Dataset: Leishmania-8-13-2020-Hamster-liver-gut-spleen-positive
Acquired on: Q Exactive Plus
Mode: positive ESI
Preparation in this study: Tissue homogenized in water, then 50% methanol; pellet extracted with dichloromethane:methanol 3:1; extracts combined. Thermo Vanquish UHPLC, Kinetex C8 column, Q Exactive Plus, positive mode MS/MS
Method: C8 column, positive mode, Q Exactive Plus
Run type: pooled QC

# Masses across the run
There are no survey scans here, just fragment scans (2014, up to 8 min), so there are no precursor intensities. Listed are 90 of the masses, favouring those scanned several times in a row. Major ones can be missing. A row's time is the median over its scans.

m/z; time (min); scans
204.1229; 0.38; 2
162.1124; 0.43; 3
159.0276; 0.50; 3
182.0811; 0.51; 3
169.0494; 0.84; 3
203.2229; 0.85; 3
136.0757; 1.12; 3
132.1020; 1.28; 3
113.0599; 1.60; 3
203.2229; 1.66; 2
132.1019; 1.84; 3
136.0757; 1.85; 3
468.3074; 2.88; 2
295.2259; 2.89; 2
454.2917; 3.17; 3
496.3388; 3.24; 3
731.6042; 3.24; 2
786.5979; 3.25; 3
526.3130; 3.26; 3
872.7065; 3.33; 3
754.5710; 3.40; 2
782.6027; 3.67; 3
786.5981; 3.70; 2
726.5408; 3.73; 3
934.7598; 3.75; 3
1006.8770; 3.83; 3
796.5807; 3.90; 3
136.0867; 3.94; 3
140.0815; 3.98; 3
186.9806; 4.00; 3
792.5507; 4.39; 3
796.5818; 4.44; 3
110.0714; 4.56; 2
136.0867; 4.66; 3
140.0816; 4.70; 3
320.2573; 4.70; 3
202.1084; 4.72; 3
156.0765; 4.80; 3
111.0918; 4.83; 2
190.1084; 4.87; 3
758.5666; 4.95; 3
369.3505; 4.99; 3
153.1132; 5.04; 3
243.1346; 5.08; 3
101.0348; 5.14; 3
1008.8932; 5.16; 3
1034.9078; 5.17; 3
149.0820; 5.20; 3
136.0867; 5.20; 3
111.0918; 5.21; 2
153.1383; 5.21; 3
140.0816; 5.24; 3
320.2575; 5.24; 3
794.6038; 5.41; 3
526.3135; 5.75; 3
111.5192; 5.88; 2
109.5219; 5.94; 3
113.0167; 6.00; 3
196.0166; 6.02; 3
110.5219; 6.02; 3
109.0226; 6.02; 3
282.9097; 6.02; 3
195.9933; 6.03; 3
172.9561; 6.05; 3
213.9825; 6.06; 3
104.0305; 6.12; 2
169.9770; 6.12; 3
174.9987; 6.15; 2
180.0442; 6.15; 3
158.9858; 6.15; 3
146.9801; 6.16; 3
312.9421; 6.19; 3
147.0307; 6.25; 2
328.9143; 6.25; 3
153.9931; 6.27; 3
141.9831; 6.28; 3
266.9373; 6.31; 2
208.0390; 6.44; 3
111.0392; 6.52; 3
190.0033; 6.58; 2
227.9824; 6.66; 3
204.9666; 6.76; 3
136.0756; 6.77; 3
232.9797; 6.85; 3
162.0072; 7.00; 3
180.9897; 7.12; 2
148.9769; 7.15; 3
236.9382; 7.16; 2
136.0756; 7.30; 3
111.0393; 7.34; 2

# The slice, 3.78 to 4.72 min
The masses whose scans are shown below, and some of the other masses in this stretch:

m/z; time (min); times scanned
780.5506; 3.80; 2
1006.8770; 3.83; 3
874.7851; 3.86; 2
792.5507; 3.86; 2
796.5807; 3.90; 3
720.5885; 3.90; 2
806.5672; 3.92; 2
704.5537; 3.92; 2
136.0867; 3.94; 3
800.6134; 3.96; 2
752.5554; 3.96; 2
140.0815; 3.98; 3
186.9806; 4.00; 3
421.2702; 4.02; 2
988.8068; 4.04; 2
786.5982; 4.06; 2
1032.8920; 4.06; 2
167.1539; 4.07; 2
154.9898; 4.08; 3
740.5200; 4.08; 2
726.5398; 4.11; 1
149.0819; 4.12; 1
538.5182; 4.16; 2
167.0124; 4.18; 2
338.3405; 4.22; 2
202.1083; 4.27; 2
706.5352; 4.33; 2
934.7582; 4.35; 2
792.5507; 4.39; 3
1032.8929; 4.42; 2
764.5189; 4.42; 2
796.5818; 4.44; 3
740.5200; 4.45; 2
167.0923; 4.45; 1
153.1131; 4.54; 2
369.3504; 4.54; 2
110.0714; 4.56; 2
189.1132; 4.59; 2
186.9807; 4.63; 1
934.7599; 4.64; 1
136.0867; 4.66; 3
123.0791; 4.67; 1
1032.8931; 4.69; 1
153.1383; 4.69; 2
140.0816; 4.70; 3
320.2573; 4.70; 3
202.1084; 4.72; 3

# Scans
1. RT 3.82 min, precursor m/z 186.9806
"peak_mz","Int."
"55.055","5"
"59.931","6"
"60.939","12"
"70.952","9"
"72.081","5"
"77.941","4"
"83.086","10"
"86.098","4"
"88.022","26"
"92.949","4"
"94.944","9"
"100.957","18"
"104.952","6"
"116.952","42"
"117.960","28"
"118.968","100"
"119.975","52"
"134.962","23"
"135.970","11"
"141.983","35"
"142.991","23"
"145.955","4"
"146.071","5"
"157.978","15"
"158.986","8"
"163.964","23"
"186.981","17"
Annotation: Likely inorganic or metal-containing ion. Estimated probability 0.80.

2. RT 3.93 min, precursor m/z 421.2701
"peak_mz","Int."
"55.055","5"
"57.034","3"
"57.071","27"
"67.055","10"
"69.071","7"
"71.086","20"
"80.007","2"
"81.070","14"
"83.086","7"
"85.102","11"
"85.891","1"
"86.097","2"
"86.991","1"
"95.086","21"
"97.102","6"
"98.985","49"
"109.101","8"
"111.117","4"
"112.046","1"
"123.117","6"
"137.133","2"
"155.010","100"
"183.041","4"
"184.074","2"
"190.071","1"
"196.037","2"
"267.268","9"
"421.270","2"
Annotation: Ion formula probably C21H42O6P+. Estimated probability 0.74.
Fragment ions: 55.055: C4H7+ | 57.071: C4H9+ | 67.055: C5H7+ | 69.071: C5H9+ | 71.086: C5H11+ | 81.070: C6H9+ | 83.086: C6H11+ | 85.102: C6H13+ | 95.086: C7H11+ | 97.102: C7H13+ | 98.985: H4O4P+ | 109.101: C8H13+ | 123.117: C9H15+ | 155.010: C3H8O5P+ | 421.270: precursor
Chance of each structure for C21H41O6P [M+H]+: CPA(18:0/0:0), CCCCCCCCCCCCCCCCCC(=O)OCC1COP(=O)(O)O1 0.41 | none of these 0.59

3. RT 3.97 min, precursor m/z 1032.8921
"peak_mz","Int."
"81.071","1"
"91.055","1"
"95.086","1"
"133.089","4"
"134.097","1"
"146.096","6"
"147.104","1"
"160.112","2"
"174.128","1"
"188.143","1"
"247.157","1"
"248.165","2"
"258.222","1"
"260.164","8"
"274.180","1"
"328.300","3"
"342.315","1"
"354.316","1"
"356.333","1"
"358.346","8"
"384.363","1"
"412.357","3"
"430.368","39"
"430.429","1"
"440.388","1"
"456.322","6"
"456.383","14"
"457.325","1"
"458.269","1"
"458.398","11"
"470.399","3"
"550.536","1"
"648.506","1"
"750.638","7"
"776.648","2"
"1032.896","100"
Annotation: Low-mass fragments fit 160.112 C11H14N+, 146.096 C10H12N+.

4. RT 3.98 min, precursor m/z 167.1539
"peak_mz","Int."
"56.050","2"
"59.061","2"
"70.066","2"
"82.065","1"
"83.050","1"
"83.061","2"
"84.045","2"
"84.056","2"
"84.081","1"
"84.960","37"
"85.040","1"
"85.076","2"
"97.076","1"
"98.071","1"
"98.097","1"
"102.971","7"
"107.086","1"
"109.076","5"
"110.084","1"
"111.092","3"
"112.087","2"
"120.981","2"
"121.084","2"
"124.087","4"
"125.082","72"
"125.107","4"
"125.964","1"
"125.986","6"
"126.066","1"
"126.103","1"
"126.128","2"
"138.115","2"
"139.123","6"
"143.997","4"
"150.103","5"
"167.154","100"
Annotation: Ion formula C10H19N2+; adduct and structure open. This scan alone may not settle the call. Much of the strong signal is not assigned to this ion.

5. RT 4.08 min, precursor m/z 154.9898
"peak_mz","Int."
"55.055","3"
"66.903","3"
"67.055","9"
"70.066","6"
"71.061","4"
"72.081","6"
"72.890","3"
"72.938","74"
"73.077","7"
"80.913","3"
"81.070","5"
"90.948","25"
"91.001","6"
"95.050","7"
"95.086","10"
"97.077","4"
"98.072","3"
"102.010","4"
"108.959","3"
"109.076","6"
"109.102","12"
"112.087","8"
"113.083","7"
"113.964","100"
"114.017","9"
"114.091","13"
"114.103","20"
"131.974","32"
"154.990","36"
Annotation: Likely inorganic or metal-containing ion. Estimated probability 0.80.

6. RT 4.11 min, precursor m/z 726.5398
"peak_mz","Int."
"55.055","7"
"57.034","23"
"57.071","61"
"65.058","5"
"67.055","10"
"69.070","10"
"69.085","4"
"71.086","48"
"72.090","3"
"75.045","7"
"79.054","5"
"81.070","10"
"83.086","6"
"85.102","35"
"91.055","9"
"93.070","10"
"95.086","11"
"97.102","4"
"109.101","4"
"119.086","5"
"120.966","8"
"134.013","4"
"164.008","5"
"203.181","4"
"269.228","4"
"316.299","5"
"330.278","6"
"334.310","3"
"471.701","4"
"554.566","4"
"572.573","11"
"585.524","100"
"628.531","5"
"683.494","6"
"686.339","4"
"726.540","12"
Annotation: Ion formula probably C41H77NO7P+. Estimated probability 0.84.
Fragment ions: 55.055: C4H7+ | 57.034: C3H5O+ | 57.071: C4H9+ | 67.055: C5H7+ | 69.070: C5H9+ | 71.086: C5H11+ | 75.045: C3H7O2+ | 79.054: C6H7+ | 81.070: C6H9+ | 83.086: C6H11+ | 85.102: C6H13+ | 91.055: C7H7+ | 93.070: C7H9+ | 95.086: C7H11+ | 119.086: C9H11+ | 203.181: C15H23+ | 316.299: C22H38N+ | 554.566: C39H72N+ | 585.524: C39H69O3+ | 628.531: C40H70NO4+ | 726.540: precursor

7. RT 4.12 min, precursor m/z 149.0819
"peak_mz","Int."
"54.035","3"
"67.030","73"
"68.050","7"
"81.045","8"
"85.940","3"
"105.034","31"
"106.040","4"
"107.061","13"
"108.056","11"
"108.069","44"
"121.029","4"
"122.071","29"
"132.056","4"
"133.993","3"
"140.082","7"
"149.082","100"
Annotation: C7H9N4+; most likely C7H8N4 as [M+H]+. No structure assigned. Estimated probability 0.79.
Fragment ions: 67.030: C3H3N2+ loss of C4H6N2 | 68.050: C4H6N+ loss of C3H3N3 | 81.045: C4H5N2+ loss of C3H4N2 | 107.061: C6H7N2+ loss of CH2N2 | 108.056: C5H6N3+ loss of C2H3N | 108.069: C6H8N2+• | 122.071: C6H8N3+ loss of HCN | 132.056: C7H6N3+ loss of NH3 | 149.082: precursor
Chance of each structure for C7H8N4 [M+H]+: (4,6-Dimethylpyrimidin-2-yl)cyanamide, Cc1cc(C)nc(NC#N)n1 0.17 | (2,6-dimethylpyrimidin-4-yl)cyanamide, Cc1cc(NC#N)nc(C)n1 0.10 | 5,7-dimethyl-[1,2,4]triazolo[1,5-a]pyrimidine, Cc1cc(C)n2ncnc2n1 0.06 | none of these 0.67

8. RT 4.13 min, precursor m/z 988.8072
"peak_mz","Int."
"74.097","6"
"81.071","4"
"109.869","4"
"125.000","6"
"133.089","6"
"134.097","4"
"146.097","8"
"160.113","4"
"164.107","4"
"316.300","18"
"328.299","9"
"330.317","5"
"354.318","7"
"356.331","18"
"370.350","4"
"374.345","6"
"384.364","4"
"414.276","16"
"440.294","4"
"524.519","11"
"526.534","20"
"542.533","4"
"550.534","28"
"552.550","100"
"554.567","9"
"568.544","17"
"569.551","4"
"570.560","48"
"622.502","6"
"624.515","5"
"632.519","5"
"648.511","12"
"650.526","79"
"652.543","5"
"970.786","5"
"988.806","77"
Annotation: Low-mass fragments fit 146.097 C10H12N+, 74.097 C4H12N+.

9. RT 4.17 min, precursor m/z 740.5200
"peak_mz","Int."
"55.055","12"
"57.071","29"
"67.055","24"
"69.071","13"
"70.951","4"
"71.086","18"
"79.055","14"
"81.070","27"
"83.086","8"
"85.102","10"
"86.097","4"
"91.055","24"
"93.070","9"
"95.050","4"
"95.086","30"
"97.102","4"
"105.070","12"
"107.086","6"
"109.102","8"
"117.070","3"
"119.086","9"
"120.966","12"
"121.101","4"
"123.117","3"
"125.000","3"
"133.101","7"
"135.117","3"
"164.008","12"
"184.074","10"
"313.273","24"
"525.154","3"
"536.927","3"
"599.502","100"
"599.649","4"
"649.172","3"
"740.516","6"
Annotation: Ion formula C41H75NO8P+; adduct and structure open. Estimated probability 0.99. Class: Glycerophospholipids.
Fragment ions: 55.055: C4H7+ | 57.071: C4H9+ | 67.055: C5H7+ | 69.071: C5H9+ | 71.086: C5H11+ | 79.055: C6H7+ | 81.070: C6H9+ | 83.086: C6H11+ | 85.102: C6H13+ | 86.097: C5H12N+ | 91.055: C7H7+ | 93.070: C7H9+ | 95.086: C7H11+ | 97.102: C7H13+ | 105.070: C8H9+ | 107.086: C8H11+ | 109.102: C8H13+ | 119.086: C9H11+ | 121.101: C9H13+ | 133.101: C10H13+ | 184.074: C5H15NO4P+ | 313.273: C19H37O3+

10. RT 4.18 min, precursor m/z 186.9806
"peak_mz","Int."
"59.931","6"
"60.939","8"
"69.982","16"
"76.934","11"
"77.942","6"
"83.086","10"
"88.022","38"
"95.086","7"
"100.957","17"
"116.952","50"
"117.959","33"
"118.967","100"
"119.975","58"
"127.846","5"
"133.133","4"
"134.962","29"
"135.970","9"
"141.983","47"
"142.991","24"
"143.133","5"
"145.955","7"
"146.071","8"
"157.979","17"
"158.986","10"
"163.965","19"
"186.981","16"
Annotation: Likely inorganic or metal-containing ion. Estimated probability 0.80.

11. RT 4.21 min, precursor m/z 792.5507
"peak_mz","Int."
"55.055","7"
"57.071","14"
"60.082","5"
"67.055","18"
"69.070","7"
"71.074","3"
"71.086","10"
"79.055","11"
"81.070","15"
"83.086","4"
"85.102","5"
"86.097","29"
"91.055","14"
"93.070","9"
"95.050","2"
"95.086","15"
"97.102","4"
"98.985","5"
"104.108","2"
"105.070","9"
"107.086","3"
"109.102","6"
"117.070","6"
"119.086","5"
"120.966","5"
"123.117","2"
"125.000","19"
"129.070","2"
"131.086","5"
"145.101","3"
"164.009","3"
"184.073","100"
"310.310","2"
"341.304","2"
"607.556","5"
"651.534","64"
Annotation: Ion formula probably C45H79NO8P+. Estimated probability 0.85.
Fragment ions: 55.055: C4H7+ | 57.071: C4H9+ | 60.082: C3H10N+ | 67.055: C5H7+ | 69.070: C5H9+ | 71.086: C5H11+ | 79.055: C6H7+ | 81.070: C6H9+ | 83.086: C6H11+ | 85.102: C6H13+ | 86.097: C5H12N+ | 91.055: C7H7+ | 93.070: C7H9+ | 95.086: C7H11+ | 98.985: H4O4P+ | 105.070: C8H9+ | 109.102: C8H13+ | 117.070: C9H9+ | 119.086: C9H11+ | 125.000: C2H6O4P+ | 131.086: C10H11+ | 184.073: C5H15NO4P+

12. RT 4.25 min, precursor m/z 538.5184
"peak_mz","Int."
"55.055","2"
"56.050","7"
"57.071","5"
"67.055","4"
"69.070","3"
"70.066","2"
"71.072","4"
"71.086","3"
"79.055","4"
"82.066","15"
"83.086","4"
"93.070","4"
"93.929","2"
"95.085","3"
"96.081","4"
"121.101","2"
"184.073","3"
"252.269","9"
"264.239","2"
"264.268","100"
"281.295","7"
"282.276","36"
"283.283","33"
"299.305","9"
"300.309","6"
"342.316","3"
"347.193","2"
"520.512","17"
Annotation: Tentatively the lipid Cer 34:1;O2 (C34H67NO3, [M+H]+). Estimated probability 0.65.
Fragment ions: 56.050: C3H6N+ | 57.071: C4H9+ | 67.055: C5H7+ | 79.055: C6H7+ | 82.066: C5H8N+ | 93.070: C7H9+ | 96.081: C6H10N+ | 252.269: C17H34N+ | 264.268: C18H34N+ | 520.512: C34H66NO2+ loss of H2O

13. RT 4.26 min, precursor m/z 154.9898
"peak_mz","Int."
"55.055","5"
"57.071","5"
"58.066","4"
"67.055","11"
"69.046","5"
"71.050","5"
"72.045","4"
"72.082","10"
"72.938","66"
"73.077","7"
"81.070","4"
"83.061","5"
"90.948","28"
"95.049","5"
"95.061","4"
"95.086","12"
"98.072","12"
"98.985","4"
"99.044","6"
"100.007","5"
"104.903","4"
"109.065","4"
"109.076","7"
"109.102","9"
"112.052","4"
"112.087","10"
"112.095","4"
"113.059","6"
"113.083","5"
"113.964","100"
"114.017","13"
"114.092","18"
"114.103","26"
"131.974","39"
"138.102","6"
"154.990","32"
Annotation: Probably not a sample metabolite as such: iron adduct ion, FeC4H7N2O+. Estimated probability 0.96.

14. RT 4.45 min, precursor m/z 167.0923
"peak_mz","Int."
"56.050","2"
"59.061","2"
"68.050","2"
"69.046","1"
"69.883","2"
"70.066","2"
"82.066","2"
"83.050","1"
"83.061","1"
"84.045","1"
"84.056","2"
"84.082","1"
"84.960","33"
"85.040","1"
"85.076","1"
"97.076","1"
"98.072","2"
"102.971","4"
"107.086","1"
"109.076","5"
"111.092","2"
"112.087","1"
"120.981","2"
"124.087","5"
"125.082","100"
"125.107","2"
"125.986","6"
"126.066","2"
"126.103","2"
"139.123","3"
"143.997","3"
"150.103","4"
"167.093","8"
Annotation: C7H11N4O+; most likely C7H10N4O as [M+H]+. No structure assigned. Estimated probability 0.71.
Fragment ions: 109.076: C6H9N2+ loss of CH2N2O | 124.087: C6H10N3+ loss of HNCO | 125.082: C5H9N4+ loss of C2H2O | 167.093: precursor
Chance of each structure for C7H10N4O [M+H]+: CC(=O)Nc1nnc(C)c(C)n1 (in silico) 0.07 | CC(=O)Nc1nc(C)nc(C)n1 (in silico) 0.04 | none of these 0.89

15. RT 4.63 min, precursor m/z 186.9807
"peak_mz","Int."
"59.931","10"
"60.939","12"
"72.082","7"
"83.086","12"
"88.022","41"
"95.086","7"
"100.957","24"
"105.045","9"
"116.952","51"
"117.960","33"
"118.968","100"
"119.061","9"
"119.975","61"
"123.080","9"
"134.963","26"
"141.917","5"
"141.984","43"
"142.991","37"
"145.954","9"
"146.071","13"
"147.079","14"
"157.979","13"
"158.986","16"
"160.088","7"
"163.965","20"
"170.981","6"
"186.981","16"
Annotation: Likely inorganic or metal-containing ion. Estimated probability 0.80.

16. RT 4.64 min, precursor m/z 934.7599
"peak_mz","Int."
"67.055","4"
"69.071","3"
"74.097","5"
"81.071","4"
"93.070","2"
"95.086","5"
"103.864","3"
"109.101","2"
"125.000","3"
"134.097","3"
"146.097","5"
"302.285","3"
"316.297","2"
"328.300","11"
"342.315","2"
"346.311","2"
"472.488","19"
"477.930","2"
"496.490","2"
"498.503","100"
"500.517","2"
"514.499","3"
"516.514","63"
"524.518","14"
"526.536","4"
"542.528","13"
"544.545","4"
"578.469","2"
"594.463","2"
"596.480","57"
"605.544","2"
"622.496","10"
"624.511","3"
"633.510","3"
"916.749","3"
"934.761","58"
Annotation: Low-mass fragments fit 146.097 C10H12N+, 95.086 C7H11+.

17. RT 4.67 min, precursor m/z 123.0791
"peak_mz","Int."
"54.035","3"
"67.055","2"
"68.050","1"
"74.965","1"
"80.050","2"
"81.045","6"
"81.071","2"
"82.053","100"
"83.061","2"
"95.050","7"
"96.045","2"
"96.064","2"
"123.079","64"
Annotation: Low-mass fragments fit 95.050 C6H7O+, 81.045 C4H5N2+.

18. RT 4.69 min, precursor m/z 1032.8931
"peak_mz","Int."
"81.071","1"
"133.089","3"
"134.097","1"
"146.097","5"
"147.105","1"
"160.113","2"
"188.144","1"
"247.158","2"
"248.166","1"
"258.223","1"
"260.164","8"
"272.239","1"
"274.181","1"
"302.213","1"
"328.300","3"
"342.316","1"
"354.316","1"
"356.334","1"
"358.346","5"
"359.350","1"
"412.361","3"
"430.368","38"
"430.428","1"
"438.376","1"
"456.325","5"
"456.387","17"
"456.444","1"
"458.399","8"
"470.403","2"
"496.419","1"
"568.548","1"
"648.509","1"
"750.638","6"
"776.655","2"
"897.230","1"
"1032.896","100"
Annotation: Low-mass fragments fit 160.113 C11H14N+, 146.097 C10H12N+.

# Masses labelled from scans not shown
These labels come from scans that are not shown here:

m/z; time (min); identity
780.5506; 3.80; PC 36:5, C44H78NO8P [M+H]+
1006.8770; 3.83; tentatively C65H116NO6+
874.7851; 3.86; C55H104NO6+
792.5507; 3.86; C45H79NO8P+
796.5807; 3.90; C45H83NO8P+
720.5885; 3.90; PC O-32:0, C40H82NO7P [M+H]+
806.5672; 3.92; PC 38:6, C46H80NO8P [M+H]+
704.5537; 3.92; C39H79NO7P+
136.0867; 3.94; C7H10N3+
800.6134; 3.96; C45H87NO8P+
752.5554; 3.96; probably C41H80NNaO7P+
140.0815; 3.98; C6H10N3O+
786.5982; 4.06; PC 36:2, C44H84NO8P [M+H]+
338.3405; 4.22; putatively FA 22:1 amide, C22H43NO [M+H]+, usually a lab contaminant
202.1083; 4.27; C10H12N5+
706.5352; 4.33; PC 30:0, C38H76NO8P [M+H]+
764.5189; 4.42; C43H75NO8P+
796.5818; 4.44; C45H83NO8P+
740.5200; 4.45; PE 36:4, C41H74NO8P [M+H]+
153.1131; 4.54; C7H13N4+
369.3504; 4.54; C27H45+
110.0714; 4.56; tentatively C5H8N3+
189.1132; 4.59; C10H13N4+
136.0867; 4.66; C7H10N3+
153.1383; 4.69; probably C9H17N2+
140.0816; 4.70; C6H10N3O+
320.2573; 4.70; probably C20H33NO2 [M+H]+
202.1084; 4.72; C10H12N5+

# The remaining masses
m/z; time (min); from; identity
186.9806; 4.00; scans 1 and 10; probably an inorganic or metal-containing ion
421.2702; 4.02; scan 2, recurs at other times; tentatively C21H42O6P+ (perhaps background, or a peak's tail)
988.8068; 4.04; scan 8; unknown
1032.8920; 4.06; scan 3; unknown
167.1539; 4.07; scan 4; probably C10H19N2+ (the spectrum may be mixed)
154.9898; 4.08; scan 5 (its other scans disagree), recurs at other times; probably an inorganic or metal-containing ion (perhaps background, or a peak's tail)
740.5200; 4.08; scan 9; C41H75NO8P+
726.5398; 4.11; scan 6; tentatively C41H77NO7P+
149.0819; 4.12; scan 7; probably C7H8N4 [M+H]+
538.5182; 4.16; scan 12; tentatively Cer 34:1;O2, C34H67NO3 [M+H]+
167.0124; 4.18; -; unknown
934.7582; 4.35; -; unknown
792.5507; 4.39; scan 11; tentatively C45H79NO8P+
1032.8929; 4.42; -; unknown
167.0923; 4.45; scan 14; probably C7H10N4O [M+H]+
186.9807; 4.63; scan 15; probably an inorganic or metal-containing ion
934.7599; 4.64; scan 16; unknown
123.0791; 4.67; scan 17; unknown
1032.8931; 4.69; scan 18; unknown